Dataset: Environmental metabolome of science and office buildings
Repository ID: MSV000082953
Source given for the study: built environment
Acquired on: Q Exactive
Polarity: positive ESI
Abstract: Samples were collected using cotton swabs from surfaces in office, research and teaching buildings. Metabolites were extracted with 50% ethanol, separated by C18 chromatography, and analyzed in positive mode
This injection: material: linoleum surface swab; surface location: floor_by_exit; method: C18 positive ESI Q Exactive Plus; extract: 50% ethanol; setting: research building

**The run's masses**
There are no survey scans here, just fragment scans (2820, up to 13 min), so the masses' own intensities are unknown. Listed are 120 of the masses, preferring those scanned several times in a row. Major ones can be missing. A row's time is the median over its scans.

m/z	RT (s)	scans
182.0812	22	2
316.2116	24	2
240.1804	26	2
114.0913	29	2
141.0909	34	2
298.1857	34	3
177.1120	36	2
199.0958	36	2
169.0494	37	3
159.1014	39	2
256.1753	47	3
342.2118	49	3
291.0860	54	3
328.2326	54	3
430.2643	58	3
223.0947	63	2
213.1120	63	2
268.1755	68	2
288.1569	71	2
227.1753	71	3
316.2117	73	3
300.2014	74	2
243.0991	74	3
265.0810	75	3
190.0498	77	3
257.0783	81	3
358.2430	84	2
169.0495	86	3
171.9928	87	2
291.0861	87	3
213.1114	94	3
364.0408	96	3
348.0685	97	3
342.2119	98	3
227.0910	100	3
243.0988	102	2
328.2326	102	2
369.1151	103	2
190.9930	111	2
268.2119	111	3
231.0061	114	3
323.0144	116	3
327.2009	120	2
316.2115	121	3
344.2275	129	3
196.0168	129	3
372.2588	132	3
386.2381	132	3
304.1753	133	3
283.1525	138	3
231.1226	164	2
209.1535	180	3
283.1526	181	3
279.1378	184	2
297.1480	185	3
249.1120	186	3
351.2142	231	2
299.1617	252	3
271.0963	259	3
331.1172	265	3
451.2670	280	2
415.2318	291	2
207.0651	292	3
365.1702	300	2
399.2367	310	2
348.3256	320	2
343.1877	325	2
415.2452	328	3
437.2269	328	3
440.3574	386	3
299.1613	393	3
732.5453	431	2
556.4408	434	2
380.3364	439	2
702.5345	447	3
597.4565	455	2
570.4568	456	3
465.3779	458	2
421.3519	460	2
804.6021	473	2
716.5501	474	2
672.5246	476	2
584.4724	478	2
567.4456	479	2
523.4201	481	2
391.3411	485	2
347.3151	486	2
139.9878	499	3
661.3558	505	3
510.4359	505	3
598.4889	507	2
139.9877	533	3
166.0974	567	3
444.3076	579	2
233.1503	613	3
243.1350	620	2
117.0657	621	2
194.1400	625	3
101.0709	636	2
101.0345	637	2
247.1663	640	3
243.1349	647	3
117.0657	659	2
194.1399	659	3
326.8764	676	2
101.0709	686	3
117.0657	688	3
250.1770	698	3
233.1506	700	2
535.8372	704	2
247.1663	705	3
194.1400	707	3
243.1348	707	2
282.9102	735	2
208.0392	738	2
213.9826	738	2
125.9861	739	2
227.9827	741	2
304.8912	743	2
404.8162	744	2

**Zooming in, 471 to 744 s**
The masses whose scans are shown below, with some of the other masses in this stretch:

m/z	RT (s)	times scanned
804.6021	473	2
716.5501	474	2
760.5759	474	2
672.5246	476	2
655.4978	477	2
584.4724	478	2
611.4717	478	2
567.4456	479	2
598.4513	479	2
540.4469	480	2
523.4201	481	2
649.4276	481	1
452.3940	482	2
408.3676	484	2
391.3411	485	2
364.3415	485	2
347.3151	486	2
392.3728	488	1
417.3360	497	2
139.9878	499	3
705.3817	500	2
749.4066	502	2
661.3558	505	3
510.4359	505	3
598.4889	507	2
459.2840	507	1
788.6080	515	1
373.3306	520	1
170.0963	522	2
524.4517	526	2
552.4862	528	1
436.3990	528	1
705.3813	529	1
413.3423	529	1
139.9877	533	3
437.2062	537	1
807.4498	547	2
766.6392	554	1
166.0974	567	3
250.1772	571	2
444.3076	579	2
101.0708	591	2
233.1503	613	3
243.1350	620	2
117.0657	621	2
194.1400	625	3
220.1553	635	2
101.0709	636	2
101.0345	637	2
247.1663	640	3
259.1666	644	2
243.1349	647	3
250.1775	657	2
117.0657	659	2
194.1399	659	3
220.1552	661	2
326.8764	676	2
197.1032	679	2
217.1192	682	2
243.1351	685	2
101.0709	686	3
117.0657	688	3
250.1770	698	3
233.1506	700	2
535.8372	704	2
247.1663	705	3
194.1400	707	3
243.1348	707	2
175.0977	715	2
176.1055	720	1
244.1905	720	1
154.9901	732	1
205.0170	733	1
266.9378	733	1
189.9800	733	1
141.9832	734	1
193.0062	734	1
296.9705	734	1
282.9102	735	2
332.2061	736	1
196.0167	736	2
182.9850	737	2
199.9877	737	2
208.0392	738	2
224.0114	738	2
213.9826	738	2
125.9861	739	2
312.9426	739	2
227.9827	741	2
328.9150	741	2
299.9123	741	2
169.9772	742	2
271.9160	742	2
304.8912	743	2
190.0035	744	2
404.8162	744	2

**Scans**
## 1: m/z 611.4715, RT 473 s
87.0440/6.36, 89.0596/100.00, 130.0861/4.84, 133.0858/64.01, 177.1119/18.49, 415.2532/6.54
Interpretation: Likely formula C32H66O10 ([M+H]+, ion C32H67O10+). Confidence 0.94.
Chance of each structure for C32H66O10 [M+H]+:
- CCCCCCCCCCCCCCOCCOCCOCCOCCOCCOCCOCCOCCOCCO 0.28
- none of these 0.72
Peak formulas, by exact mass:
- m/z 87.0440 C4H7O2+
- m/z 89.0596 C4H9O2+
- m/z 133.0858 C6H13O3+
- m/z 177.1119 C8H17O4+
- m/z 415.2532 C18H39O10+ (C14H28 lost)

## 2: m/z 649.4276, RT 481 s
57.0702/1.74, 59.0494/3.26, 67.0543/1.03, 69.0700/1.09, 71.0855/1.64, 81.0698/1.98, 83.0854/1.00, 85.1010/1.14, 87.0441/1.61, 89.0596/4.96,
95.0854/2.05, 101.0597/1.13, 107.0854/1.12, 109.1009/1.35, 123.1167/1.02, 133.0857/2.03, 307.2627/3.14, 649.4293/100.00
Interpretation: Elutes with scan 1, and the two masses fit one molecule, C32H66O10, as [M+H]+ there and [M+K]+ here. That would make the ion C32H66KO10+.
Peak formulas, by exact mass:
- m/z 57.0702 C4H9+
- m/z 59.0494 C3H7O+
- m/z 67.0543 C5H7+
- m/z 69.0700 C5H9+
- m/z 71.0855 C5H11+
- m/z 81.0698 C6H9+
- m/z 83.0854 C6H11+
- m/z 85.1010 C6H13+
- m/z 87.0441 C4H7O2+
- m/z 89.0596 C4H9O2+
- m/z 95.0854 C7H11+
- m/z 101.0597 C5H9O2+
- m/z 107.0854 C8H11+
- m/z 109.1009 C8H13+
- m/z 123.1167 C9H15+
- m/z 133.0857 C6H13O3+
- m/z 307.2627 C20H35O2+
- m/z 649.4293 C32H66KO10+ (precursor)

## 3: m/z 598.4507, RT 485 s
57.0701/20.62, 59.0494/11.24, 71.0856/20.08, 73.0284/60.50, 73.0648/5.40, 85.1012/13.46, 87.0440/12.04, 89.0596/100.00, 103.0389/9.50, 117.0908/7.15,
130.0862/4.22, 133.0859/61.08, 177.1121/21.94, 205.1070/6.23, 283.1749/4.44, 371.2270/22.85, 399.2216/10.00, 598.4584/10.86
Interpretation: Likely formula C30H60O10 ([M+NH4]+, ion C30H64NO10+). Confidence 0.97.
Chance of each structure for C30H60O10 [M+NH4]+:
- CCCCCCCCCCCCCOCCOCCOCCOCCOCCOCCOCCOCCOC=O (in silico) 0.18
- CCCCCCCCCCCCCOCCOCCOCCOCCOCCOCCOCCOCCC(=O)O 0.04
- none of these 0.78
Peak formulas, by exact mass:
- m/z 57.0701 C4H9+
- m/z 59.0494 C3H7O+
- m/z 71.0856 C5H11+
- m/z 73.0284 C3H5O2+
- m/z 73.0648 C4H9O+
- m/z 85.1012 C6H13+
- m/z 87.0440 C4H7O2+
- m/z 89.0596 C4H9O2+
- m/z 103.0389 C4H7O3+
- m/z 117.0908 C6H13O2+
- m/z 133.0859 C6H13O3+
- m/z 177.1121 C8H17O4+
- m/z 205.1070 C9H17O5+
- m/z 283.1749 C12H27O7+
- m/z 371.2270 C16H35O9+
- m/z 399.2216 C17H35O10+ (C13H29N lost)
- m/z 598.4584 C30H64NO10+ (precursor)

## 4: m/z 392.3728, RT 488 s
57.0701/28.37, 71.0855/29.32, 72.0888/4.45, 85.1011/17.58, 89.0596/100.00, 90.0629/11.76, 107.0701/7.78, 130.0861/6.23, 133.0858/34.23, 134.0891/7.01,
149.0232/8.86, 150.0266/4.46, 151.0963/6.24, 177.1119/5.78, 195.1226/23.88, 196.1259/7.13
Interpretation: Tentatively 2-[2-(2-hexadecoxyethoxy)ethoxy]ethanol, CCCCCCCCCCCCCCCCOCCOCCOCCO or a related isomer (C22H46O4, [M+NH4]+). Confidence 0.68.
Peak formulas, by exact mass:
- m/z 57.0701 C4H9+
- m/z 71.0855 C5H11+
- m/z 85.1011 C6H13+
- m/z 107.0701 C4H11O3+
- m/z 151.0963 C6H15O4+

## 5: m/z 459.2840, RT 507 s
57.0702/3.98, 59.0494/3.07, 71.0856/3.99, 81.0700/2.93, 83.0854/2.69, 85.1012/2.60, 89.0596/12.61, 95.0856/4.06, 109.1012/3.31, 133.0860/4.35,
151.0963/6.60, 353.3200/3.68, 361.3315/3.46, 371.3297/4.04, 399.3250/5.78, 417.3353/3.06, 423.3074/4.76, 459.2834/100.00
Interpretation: Neutral losses: HCl to 423.3074. Fragments with one fitting formula: 151.0963 C6H15O4+, 133.0860 C6H13O3+, 109.1012 C8H13+, 95.0856 C7H11+, 89.0596 C4H9O2+, 85.1012 C6H13+, 83.0854 C6H11+, 81.0700 C6H9+, 71.0856 C5H11+, 59.0494 C3H7O+, 57.0702 C4H9+. Possible markers: 133.0860 (polyethylene glycol unit), 89.0596 (polyethylene glycol unit).

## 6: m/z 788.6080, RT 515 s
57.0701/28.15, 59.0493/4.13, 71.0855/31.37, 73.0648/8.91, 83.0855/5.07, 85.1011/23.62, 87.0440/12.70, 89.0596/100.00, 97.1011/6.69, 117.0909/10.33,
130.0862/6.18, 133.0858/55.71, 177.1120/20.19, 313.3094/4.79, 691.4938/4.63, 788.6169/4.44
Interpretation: Tentatively CCCCCCCCCCCCCCCCOCCOCCOCCOCCOCCOCCOCCOCCOCCOCCOCCOCCO or a related isomer (C40H82O13, [M+NH4]+). Confidence 0.52. Likely class: Organooxygen compounds.
Chance of each structure for C40H82O13 [M+NH4]+:
- CCCCCCCCCCCCCCCCOCCOCCOCCOCCOCCOCCOCCOCCOCCOCCOCCOCCO 0.38
- CCCCCCCCC(CCCCCC)COCCOCCOCCOCCOCCOCCOCCOCCOCCOCCOCCOCCO 0.05
- CCCCCCCCCCCCC(CC)COCCOCCOCCOCCOCCOCCOCCOCCOCCOCCOCCOCCO 0.04
- none of these 0.53
Peak formulas, by exact mass:
- m/z 57.0701 C4H9+
- m/z 59.0493 C3H7O+
- m/z 71.0855 C5H11+
- m/z 73.0648 C4H9O+
- m/z 83.0855 C6H11+
- m/z 85.1011 C6H13+
- m/z 87.0440 C4H7O2+
- m/z 89.0596 C4H9O2+
- m/z 97.1011 C7H13+
- m/z 117.0909 C6H13O2+
- m/z 133.0858 C6H13O3+
- m/z 177.1120 C8H17O4+
- m/z 313.3094 C20H41O2+
- m/z 788.6169 C40H86NO13+ (precursor)

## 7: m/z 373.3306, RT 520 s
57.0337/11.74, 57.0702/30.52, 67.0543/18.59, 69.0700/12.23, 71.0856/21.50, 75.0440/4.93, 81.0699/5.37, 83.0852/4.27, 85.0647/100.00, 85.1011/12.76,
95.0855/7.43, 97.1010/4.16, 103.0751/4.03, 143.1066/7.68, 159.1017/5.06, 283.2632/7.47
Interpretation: A weak lead: MG 19:0, C22H44O4, [M+H]+. Confidence 0.55.
Peak formulas, by exact mass:
- m/z 57.0337 C3H5O+
- m/z 57.0702 C4H9+
- m/z 67.0543 C5H7+
- m/z 69.0700 C5H9+
- m/z 71.0856 C5H11+
- m/z 75.0440 C3H7O2+
- m/z 81.0699 C6H9+
- m/z 83.0852 C6H11+
- m/z 85.0647 C5H9O+
- m/z 85.1011 C6H13+
- m/z 95.0855 C7H11+
- m/z 97.1010 C7H13+
- m/z 103.0751 C5H11O2+
- m/z 143.1066 C8H15O2+
- m/z 159.1017 C8H15O3+
- m/z 283.2632 C18H35O2+ (C4H10O2 lost)

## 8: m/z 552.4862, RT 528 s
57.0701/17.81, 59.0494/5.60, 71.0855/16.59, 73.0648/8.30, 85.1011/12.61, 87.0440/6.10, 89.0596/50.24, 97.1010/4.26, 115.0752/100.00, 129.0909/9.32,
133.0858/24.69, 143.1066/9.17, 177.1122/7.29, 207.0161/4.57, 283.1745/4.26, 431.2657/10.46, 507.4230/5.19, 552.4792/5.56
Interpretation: Fragments with one fitting formula: 143.1066 C8H15O2+, 133.0858 C6H13O3+, 129.0909 C7H13O2+, 115.0752 C6H11O2+, 89.0596 C4H9O2+, 87.0440 C4H7O2+, 85.1011 C6H13+, 73.0648 C4H9O+, 71.0855 C5H11+, 59.0494 C3H7O+, 57.0701 C4H9+. Possible markers: 133.0858 (polyethylene glycol unit), 89.0596 (polyethylene glycol unit).

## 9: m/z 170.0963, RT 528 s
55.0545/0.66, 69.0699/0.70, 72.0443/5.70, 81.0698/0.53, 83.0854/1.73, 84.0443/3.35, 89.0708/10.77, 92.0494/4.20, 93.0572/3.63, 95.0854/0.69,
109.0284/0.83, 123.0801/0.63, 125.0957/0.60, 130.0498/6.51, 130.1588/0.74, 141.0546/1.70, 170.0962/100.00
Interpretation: Ion formula C12H12N+; adduct and structure open.

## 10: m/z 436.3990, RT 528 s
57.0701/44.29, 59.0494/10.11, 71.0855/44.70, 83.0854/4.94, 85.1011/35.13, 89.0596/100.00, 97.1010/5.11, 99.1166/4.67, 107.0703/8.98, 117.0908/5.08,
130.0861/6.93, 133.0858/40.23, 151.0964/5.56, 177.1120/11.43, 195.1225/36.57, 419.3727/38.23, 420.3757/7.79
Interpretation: Tentatively 2-[2-[2-(2-hexadecoxyethoxy)ethoxy]ethoxy]ethanol, CCCCCCCCCCCCCCCCOCCOCCOCCOCCO or a related isomer (C24H50O5, [M+NH4]+). Confidence 0.52.
Chance of each structure for C24H50O5 [M+NH4]+:
- 2-[2-[2-(2-hexadecoxyethoxy)ethoxy]ethoxy]ethanol, CCCCCCCCCCCCCCCCOCCOCCOCCOCCO 0.41
- none of these 0.59
Peak formulas, by exact mass:
- m/z 57.0701 C4H9+
- m/z 59.0494 C3H7O+
- m/z 71.0855 C5H11+
- m/z 83.0854 C6H11+
- m/z 85.1011 C6H13+
- m/z 97.1010 C7H13+
- m/z 99.1166 C7H15+
- m/z 107.0703 C4H11O3+
- m/z 117.0908 C6H13O2+
- m/z 151.0964 C6H15O4+
- m/z 195.1225 C8H19O5+
- m/z 419.3727 C24H51O5+ (NH3 lost)

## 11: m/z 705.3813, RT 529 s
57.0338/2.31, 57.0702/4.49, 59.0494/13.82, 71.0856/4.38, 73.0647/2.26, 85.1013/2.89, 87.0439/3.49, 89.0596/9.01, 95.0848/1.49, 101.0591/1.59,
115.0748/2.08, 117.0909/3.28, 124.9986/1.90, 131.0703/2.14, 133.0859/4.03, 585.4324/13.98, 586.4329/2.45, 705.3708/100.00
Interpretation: Fragments with one fitting formula: 133.0859 C6H13O3+, 131.0703 C6H11O3+, 117.0909 C6H13O2+, 95.0848 C7H11+, 89.0596 C4H9O2+, 87.0439 C4H7O2+, 85.1013 C6H13+, 73.0647 C4H9O+, 71.0856 C5H11+, 59.0494 C3H7O+, 57.0702 C4H9+, 57.0338 C3H5O+. Possible markers: 133.0859 (polyethylene glycol unit), 89.0596 (polyethylene glycol unit).

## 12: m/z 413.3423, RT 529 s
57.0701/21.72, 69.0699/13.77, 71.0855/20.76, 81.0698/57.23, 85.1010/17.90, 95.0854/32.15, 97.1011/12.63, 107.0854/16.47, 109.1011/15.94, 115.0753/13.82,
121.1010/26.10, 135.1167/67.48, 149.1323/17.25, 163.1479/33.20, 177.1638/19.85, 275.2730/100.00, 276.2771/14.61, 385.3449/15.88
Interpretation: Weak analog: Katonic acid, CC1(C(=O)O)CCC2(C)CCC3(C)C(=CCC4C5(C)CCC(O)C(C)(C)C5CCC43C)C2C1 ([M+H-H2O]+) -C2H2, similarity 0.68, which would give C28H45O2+. Tentative formulas, best first: C28H45O2+, score 0.63. Under C28H45O2+: fragment formulas: 385.3449 C27H45O+, 275.2730 C20H35+, 177.1638 C13H21+, 163.1479 C12H19+, 149.1323 C11H17+, 135.1167 C10H15+, 121.1010 C9H13+, 115.0753 C6H11O2+, 109.1011 C8H13+, 107.0854 C8H11+, 97.1011 C7H13+, 95.0854 C7H11+, 85.1010 C6H13+, 81.0698 C6H9+, 71.0855 C5H11+, 69.0699 C5H9+, 57.0701 C4H9+.

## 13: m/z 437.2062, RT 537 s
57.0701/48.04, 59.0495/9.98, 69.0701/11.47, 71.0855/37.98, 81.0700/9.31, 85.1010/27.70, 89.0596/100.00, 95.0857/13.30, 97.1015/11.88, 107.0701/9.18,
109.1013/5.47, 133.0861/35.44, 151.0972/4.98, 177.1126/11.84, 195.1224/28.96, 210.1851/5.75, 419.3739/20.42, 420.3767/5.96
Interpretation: Tentative formulas, best first: C25H29N2O5+, score 0.55. Top candidate: [M+H]+ of C25H28N2O5. Under C25H29N2O5+: assigned product ions: 195.1224 C8H19O5+, 151.0972 C6H15O4+, 109.1013 C8H13+, 107.0701 C4H11O3+, 97.1015 C7H13+, 95.0857 C7H11+, 85.1010 C6H13+, 81.0700 C6H9+, 71.0855 C5H11+, 69.0701 C5H9+, 59.0495 C3H7O+, 57.0701 C4H9+.

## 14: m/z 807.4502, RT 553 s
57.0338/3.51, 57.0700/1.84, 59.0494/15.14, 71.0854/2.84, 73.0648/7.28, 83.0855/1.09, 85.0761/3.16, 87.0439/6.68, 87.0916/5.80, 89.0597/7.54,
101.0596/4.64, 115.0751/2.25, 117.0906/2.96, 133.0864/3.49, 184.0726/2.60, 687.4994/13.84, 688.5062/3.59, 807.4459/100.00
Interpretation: Fragments with one fitting formula: 133.0864 C6H13O3+, 117.0906 C6H13O2+, 115.0751 C6H11O2+, 101.0596 C5H9O2+, 89.0597 C4H9O2+, 87.0916 C4H11N2+, 87.0439 C4H7O2+, 85.0761 C4H9N2+, 83.0855 C6H11+, 73.0648 C4H9O+, 71.0854 C5H11+, 59.0494 C3H7O+, 57.0700 C4H9+, 57.0338 C3H5O+. Possible markers: 133.0864 (polyethylene glycol unit), 89.0597 (polyethylene glycol unit).

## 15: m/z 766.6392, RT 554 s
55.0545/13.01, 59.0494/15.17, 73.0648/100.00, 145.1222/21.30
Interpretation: Fragments with one fitting formula: 145.1222 C8H17O2+, 73.0648 C4H9O+, 59.0494 C3H7O+, 55.0545 C4H7+.

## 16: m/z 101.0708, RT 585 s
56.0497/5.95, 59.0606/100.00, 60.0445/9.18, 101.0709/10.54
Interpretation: Likely formula C4H8N2O ([M+H]+, ion C4H9N2O+). Confidence 0.80.
Peak formulas, by exact mass:
- m/z 56.0497 C3H6N+ (CH3NO lost)
- m/z 59.0606 C2H7N2+ (C2H2O lost)
- m/z 60.0445 C2H6NO+ (C2H3N lost)
- m/z 101.0709 C4H9N2O+ (precursor)

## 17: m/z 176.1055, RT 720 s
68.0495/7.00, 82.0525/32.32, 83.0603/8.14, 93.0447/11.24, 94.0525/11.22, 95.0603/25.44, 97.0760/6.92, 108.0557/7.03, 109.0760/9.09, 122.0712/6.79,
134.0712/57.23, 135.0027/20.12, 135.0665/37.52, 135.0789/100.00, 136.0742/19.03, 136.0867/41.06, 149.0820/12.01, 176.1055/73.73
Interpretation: Fragments with one fitting formula: 149.0820 C7H9N4+, 136.0867 C7H10N3+, 135.0665 C6H7N4+, 134.0712 C7H8N3+, 122.0712 C6H8N3+, 109.0760 C6H9N2+, 108.0557 C5H6N3+, 68.0495 C4H6N+.

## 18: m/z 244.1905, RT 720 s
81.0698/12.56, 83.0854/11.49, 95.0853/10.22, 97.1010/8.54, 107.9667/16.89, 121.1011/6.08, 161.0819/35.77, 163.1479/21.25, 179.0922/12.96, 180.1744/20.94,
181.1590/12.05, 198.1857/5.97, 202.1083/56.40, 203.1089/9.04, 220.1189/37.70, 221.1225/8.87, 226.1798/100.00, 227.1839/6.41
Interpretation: Likely formula C13H25NO3 ([M+H]+, ion C13H26NO3+). Confidence 0.89.
Chance of each structure for C13H25NO3 [M+H]+:
- 13-amino-13-oxotridecanoic acid, NC(=O)CCCCCCCCCCCC(=O)O (in silico) 0.13
- 12-formamidododecanoic acid, O=CNCCCCCCCCCCCC(=O)O 0.03
- none of these 0.84
Peak formulas, by exact mass:
- m/z 81.0698 C6H9+ (C7H17NO3 lost)
- m/z 83.0854 C6H11+ (C7H15NO3 lost)
- m/z 95.0853 C7H11+ (C6H15NO3 lost)
- m/z 97.1010 C7H13+ (C6H13NO3 lost)
- m/z 121.1011 C9H13+
- m/z 163.1479 C12H19+
- m/z 180.1744 C12H22N+ (CH2O2 + H2O lost)
- m/z 181.1590 C12H21O+ (CH5NO2 lost)
- m/z 198.1857 C12H24NO+ (CH2O2 lost)
- m/z 226.1798 C13H24NO2+ (H2O lost)

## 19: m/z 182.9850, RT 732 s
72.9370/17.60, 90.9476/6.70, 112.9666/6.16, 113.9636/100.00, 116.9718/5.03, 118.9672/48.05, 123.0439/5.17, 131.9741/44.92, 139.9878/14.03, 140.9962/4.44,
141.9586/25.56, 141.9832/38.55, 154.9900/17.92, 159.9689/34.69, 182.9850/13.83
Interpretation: Likely inorganic or metal-containing ion. Confidence 0.80.

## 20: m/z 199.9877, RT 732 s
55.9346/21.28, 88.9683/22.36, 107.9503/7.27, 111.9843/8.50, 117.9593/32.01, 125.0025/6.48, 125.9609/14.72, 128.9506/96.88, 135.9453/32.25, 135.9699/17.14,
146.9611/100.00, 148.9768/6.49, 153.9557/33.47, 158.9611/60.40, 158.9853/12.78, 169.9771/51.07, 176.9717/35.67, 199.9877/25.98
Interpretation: Likely inorganic or metal-containing ion. Confidence 0.80.

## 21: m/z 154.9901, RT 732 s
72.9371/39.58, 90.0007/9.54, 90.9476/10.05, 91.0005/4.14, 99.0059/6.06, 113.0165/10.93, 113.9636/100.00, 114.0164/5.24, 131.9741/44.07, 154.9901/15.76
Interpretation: Reads as iron adduct ion (FeC4H7N2O+). Confidence 0.91.

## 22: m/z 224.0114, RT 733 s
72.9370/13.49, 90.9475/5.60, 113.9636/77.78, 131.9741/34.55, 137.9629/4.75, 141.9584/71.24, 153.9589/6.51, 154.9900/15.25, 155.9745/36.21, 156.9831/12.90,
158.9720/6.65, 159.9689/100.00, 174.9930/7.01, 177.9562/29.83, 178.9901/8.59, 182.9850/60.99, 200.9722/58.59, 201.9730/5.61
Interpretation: Likely inorganic or metal-containing ion. Confidence 0.80.

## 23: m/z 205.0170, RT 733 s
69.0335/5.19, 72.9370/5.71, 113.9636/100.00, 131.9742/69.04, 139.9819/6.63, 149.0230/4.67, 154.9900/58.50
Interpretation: Reads as iron adduct ion (FeC7H9N4+). Confidence 0.87.

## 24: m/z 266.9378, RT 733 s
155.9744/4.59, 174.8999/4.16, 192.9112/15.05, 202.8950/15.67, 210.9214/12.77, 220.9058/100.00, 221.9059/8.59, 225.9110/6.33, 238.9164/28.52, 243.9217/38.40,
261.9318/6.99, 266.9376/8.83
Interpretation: Likely inorganic or metal-containing ion. Confidence 0.80.

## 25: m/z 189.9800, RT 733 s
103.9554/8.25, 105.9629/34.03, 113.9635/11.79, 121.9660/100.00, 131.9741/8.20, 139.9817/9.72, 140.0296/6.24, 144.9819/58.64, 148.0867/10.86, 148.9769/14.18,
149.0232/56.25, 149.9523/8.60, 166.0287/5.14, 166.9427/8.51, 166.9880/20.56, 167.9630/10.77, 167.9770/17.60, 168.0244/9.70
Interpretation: Likely inorganic or metal-containing ion. Confidence 0.80.

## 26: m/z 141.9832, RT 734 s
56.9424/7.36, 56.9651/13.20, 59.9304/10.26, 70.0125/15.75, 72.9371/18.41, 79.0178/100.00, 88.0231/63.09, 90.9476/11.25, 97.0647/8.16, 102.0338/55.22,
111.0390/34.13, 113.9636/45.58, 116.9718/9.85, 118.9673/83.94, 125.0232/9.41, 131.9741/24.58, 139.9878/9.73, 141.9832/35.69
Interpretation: Reads as chromium adduct ion (CrC2H6N2O2+). This scan alone may not settle the call. Confidence 0.80.

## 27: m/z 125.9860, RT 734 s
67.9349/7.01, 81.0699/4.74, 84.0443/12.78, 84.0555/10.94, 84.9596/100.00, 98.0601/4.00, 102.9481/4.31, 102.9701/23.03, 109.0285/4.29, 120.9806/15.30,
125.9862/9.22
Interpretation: Reads as calcium adduct ion (CaC3H4NO2+). Confidence 0.65.

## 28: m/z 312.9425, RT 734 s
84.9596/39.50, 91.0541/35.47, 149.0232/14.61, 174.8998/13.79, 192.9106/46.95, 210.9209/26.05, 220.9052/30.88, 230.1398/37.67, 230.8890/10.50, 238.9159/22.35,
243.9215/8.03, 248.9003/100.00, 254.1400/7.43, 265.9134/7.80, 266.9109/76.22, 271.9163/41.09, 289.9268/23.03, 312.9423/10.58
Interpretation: Likely inorganic or metal-containing ion. Confidence 0.80.

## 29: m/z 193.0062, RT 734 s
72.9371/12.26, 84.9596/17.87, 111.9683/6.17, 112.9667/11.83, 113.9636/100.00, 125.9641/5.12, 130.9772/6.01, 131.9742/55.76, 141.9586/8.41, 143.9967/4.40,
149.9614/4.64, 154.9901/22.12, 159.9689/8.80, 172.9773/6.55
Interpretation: Likely inorganic or metal-containing ion. Confidence 0.80.

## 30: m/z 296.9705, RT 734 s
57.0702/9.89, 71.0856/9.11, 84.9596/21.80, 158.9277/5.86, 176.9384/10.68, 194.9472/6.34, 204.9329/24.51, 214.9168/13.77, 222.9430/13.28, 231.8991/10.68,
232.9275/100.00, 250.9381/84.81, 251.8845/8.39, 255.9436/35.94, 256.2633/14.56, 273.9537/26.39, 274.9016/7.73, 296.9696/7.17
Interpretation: Likely inorganic or metal-containing ion. Confidence 0.80.

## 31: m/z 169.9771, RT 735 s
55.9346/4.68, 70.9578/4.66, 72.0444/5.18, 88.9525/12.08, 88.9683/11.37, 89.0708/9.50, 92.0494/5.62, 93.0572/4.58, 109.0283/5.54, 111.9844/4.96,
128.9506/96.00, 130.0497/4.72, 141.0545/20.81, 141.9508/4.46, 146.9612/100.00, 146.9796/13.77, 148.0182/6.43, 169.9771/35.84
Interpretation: Likely inorganic or metal-containing ion. Confidence 0.80.

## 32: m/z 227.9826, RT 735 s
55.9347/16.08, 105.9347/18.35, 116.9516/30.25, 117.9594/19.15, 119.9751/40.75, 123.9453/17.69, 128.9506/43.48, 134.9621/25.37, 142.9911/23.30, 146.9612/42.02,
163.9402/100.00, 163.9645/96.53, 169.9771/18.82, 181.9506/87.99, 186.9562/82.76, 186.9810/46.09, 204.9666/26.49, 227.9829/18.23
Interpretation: Likely inorganic or metal-containing ion. Confidence 0.80.

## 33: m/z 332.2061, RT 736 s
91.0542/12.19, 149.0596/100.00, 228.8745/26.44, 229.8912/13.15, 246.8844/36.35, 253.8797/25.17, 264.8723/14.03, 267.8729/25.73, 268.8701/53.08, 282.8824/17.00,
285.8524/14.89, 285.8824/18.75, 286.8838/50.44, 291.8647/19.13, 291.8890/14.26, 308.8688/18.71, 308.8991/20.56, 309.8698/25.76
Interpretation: Best ion formula, uncertain: C16H30NO6+. This spectrum alone may not be enough to confirm it. Some main peaks are unassigned, so the spectrum may be mixed.

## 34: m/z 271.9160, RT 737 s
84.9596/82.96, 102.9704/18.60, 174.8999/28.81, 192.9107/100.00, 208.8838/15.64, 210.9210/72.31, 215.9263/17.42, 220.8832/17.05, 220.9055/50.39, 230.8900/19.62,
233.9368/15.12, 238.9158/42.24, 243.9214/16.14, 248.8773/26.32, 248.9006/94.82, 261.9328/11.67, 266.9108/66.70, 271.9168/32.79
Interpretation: Likely inorganic or metal-containing ion. Confidence 0.80.

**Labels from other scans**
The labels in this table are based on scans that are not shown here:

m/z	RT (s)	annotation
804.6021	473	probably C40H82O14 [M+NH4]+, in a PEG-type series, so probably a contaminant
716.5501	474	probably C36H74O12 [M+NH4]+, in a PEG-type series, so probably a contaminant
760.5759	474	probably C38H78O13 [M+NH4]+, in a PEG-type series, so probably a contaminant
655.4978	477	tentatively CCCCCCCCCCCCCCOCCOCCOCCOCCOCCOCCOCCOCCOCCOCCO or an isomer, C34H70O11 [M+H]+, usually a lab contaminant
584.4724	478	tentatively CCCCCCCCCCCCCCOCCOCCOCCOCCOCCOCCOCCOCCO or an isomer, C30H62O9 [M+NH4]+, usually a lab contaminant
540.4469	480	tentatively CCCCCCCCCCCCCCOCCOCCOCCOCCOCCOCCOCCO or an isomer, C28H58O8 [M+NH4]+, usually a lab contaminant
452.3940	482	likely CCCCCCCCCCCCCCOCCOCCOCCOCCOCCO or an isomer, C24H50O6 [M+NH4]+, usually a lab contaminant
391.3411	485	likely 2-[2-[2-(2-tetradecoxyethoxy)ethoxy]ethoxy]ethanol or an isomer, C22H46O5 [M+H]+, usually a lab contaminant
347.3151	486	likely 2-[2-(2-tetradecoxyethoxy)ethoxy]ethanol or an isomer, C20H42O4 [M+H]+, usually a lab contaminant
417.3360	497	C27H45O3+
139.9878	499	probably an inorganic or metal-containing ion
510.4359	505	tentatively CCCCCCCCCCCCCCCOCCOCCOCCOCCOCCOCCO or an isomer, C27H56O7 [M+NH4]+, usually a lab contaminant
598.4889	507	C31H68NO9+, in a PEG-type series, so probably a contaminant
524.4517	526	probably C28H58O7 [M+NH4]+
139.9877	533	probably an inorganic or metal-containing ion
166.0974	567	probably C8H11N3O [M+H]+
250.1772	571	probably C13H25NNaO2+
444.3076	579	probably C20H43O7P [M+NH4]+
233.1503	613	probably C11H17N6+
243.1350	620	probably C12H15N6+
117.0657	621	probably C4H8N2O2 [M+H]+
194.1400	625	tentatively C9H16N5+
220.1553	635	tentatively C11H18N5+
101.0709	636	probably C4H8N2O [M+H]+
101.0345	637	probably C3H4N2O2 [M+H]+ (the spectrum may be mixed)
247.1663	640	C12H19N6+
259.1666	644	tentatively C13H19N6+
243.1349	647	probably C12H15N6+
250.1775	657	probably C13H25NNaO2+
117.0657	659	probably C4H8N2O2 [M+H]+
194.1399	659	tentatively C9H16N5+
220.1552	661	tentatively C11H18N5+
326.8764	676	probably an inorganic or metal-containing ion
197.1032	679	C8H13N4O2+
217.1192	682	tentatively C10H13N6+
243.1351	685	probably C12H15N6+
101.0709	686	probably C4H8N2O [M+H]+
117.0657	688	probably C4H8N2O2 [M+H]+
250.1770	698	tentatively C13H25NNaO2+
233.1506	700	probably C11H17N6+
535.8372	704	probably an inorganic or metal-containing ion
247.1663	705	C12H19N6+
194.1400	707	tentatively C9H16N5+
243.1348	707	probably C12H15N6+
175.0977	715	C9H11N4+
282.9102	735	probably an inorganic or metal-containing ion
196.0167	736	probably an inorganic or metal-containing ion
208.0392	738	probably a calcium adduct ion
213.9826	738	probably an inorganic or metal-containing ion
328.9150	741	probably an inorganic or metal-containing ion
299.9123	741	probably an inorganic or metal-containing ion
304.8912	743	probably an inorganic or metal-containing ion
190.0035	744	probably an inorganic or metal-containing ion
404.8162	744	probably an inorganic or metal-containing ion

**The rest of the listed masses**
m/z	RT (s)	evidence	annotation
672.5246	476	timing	probably [M+NH4]+ of the molecule that gives 655.4978 (C34H70O11), usually a lab contaminant
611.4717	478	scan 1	probably C32H66O10 [M+H]+, in a PEG-type series, so probably a contaminant
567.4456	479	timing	probably [M+H]+ of the molecule that gives 584.4724 (tentatively CCCCCCCCCCCCCCOCCOCCOCCOCCOCCOCCOCCOCCO or an isomer), usually a lab contaminant
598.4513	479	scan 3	probably C30H60O10 [M+NH4]+, in a PEG-type series, so probably a contaminant
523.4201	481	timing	probably [M+H]+ of the molecule that gives 540.4469 (tentatively CCCCCCCCCCCCCCOCCOCCOCCOCCOCCOCCOCCO or an isomer), usually a lab contaminant
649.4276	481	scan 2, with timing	probably [M+K]+ of the molecule that gives 611.4717 (C32H66O10), in a PEG-type series, so probably a contaminant
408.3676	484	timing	probably [M+NH4]+ of the molecule that gives 391.3411 (C22H46O5), usually a lab contaminant
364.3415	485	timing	probably [M+NH4]+ of the molecule that gives 347.3151 (likely 2-[2-(2-tetradecoxyethoxy)ethoxy]ethanol or an isomer), usually a lab contaminant
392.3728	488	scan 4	tentatively 2-[2-(2-hexadecoxyethoxy)ethoxy]ethanol or an isomer, C22H46O4 [M+NH4]+, usually a lab contaminant
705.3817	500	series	probably an ethoxylated polymer, in a series with steps of C2H4O
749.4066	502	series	probably an ethoxylated polymer, in a series with steps of C2H4O
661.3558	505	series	probably an ethoxylated polymer, in a series with steps of C2H4O
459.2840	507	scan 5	no label
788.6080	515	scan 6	tentatively CCCCCCCCCCCCCCCCOCCOCCOCCOCCOCCOCCOCCOCCOCCOCCOCCOCCO or an isomer, C40H82O13 [M+NH4]+, usually a lab contaminant
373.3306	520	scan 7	tentatively MG 19:0, C22H44O4 [M+H]+
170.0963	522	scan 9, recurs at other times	probably C12H12N+ (perhaps background, or a peak's tail)
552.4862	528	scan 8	no label
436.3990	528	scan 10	tentatively 2-[2-[2-(2-hexadecoxyethoxy)ethoxy]ethoxy]ethanol or an isomer, C24H50O5 [M+NH4]+, usually a lab contaminant
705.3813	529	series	probably an ethoxylated polymer, in a series with steps of C2H4O
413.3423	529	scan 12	no label
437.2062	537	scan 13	no label
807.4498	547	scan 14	no label
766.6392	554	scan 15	no label
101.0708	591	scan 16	probably C4H8N2O [M+H]+
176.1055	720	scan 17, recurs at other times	no label (perhaps background, or a peak's tail)
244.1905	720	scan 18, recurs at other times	probably C13H25NO3 [M+H]+ (perhaps background, or a peak's tail)
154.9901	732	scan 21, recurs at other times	probably an iron adduct ion (perhaps background, or a peak's tail)
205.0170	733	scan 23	probably an iron adduct ion
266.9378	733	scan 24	probably an inorganic or metal-containing ion
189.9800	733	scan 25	probably an inorganic or metal-containing ion
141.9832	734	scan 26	probably a chromium adduct ion
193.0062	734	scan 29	probably an inorganic or metal-containing ion
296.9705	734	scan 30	probably an inorganic or metal-containing ion
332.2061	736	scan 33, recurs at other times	tentatively C16H30NO6+ (the spectrum may be mixed) (perhaps background, or a peak's tail)
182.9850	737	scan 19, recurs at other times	probably an inorganic or metal-containing ion (perhaps background, or a peak's tail)
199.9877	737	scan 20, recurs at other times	probably an inorganic or metal-containing ion (perhaps background, or a peak's tail)
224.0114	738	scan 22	probably an inorganic or metal-containing ion
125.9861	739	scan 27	probably a calcium adduct ion
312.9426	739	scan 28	probably an inorganic or metal-containing ion
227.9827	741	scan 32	probably an inorganic or metal-containing ion
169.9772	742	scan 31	probably an inorganic or metal-containing ion
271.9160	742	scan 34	probably an inorganic or metal-containing ion

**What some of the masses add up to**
- At 477 s, 2 masses probably come from one molecule, tentatively CCCCCCCCCCCCCCOCCOCCOCCOCCOCCOCCOCCOCCOCCOCCO or an isomer (C34H70O11), usually a lab contaminant: 655.4978 [M+H]+ and 672.5246 [M+NH4]+.
- At 478 s, 2 masses probably come from one molecule, tentatively CCCCCCCCCCCCCCOCCOCCOCCOCCOCCOCCOCCOCCO or an isomer (C30H62O9), usually a lab contaminant: 584.4724 [M+NH4]+ and 567.4456 [M+H]+.
- At 478 s, 2 masses probably come from one molecule, C32H66O10, in a PEG-type series, so probably a contaminant: 611.4717 [M+H]+ and 649.4276 [M+K]+.
- At 480 s, 2 masses probably come from one molecule, tentatively CCCCCCCCCCCCCCOCCOCCOCCOCCOCCOCCOCCO or an isomer (C28H58O8), usually a lab contaminant: 540.4469 [M+NH4]+ and 523.4201 [M+H]+.
- At 485 s, 2 masses probably come from one molecule, likely 2-[2-[2-(2-tetradecoxyethoxy)ethoxy]ethoxy]ethanol or an isomer (C22H46O5), usually a lab contaminant: 391.3411 [M+H]+ and 408.3676 [M+NH4]+.
- At 486 s, 2 masses probably come from one molecule, likely 2-[2-(2-tetradecoxyethoxy)ethoxy]ethanol or an isomer (C20H42O4), usually a lab contaminant: 347.3151 [M+H]+ and 364.3415 [M+NH4]+.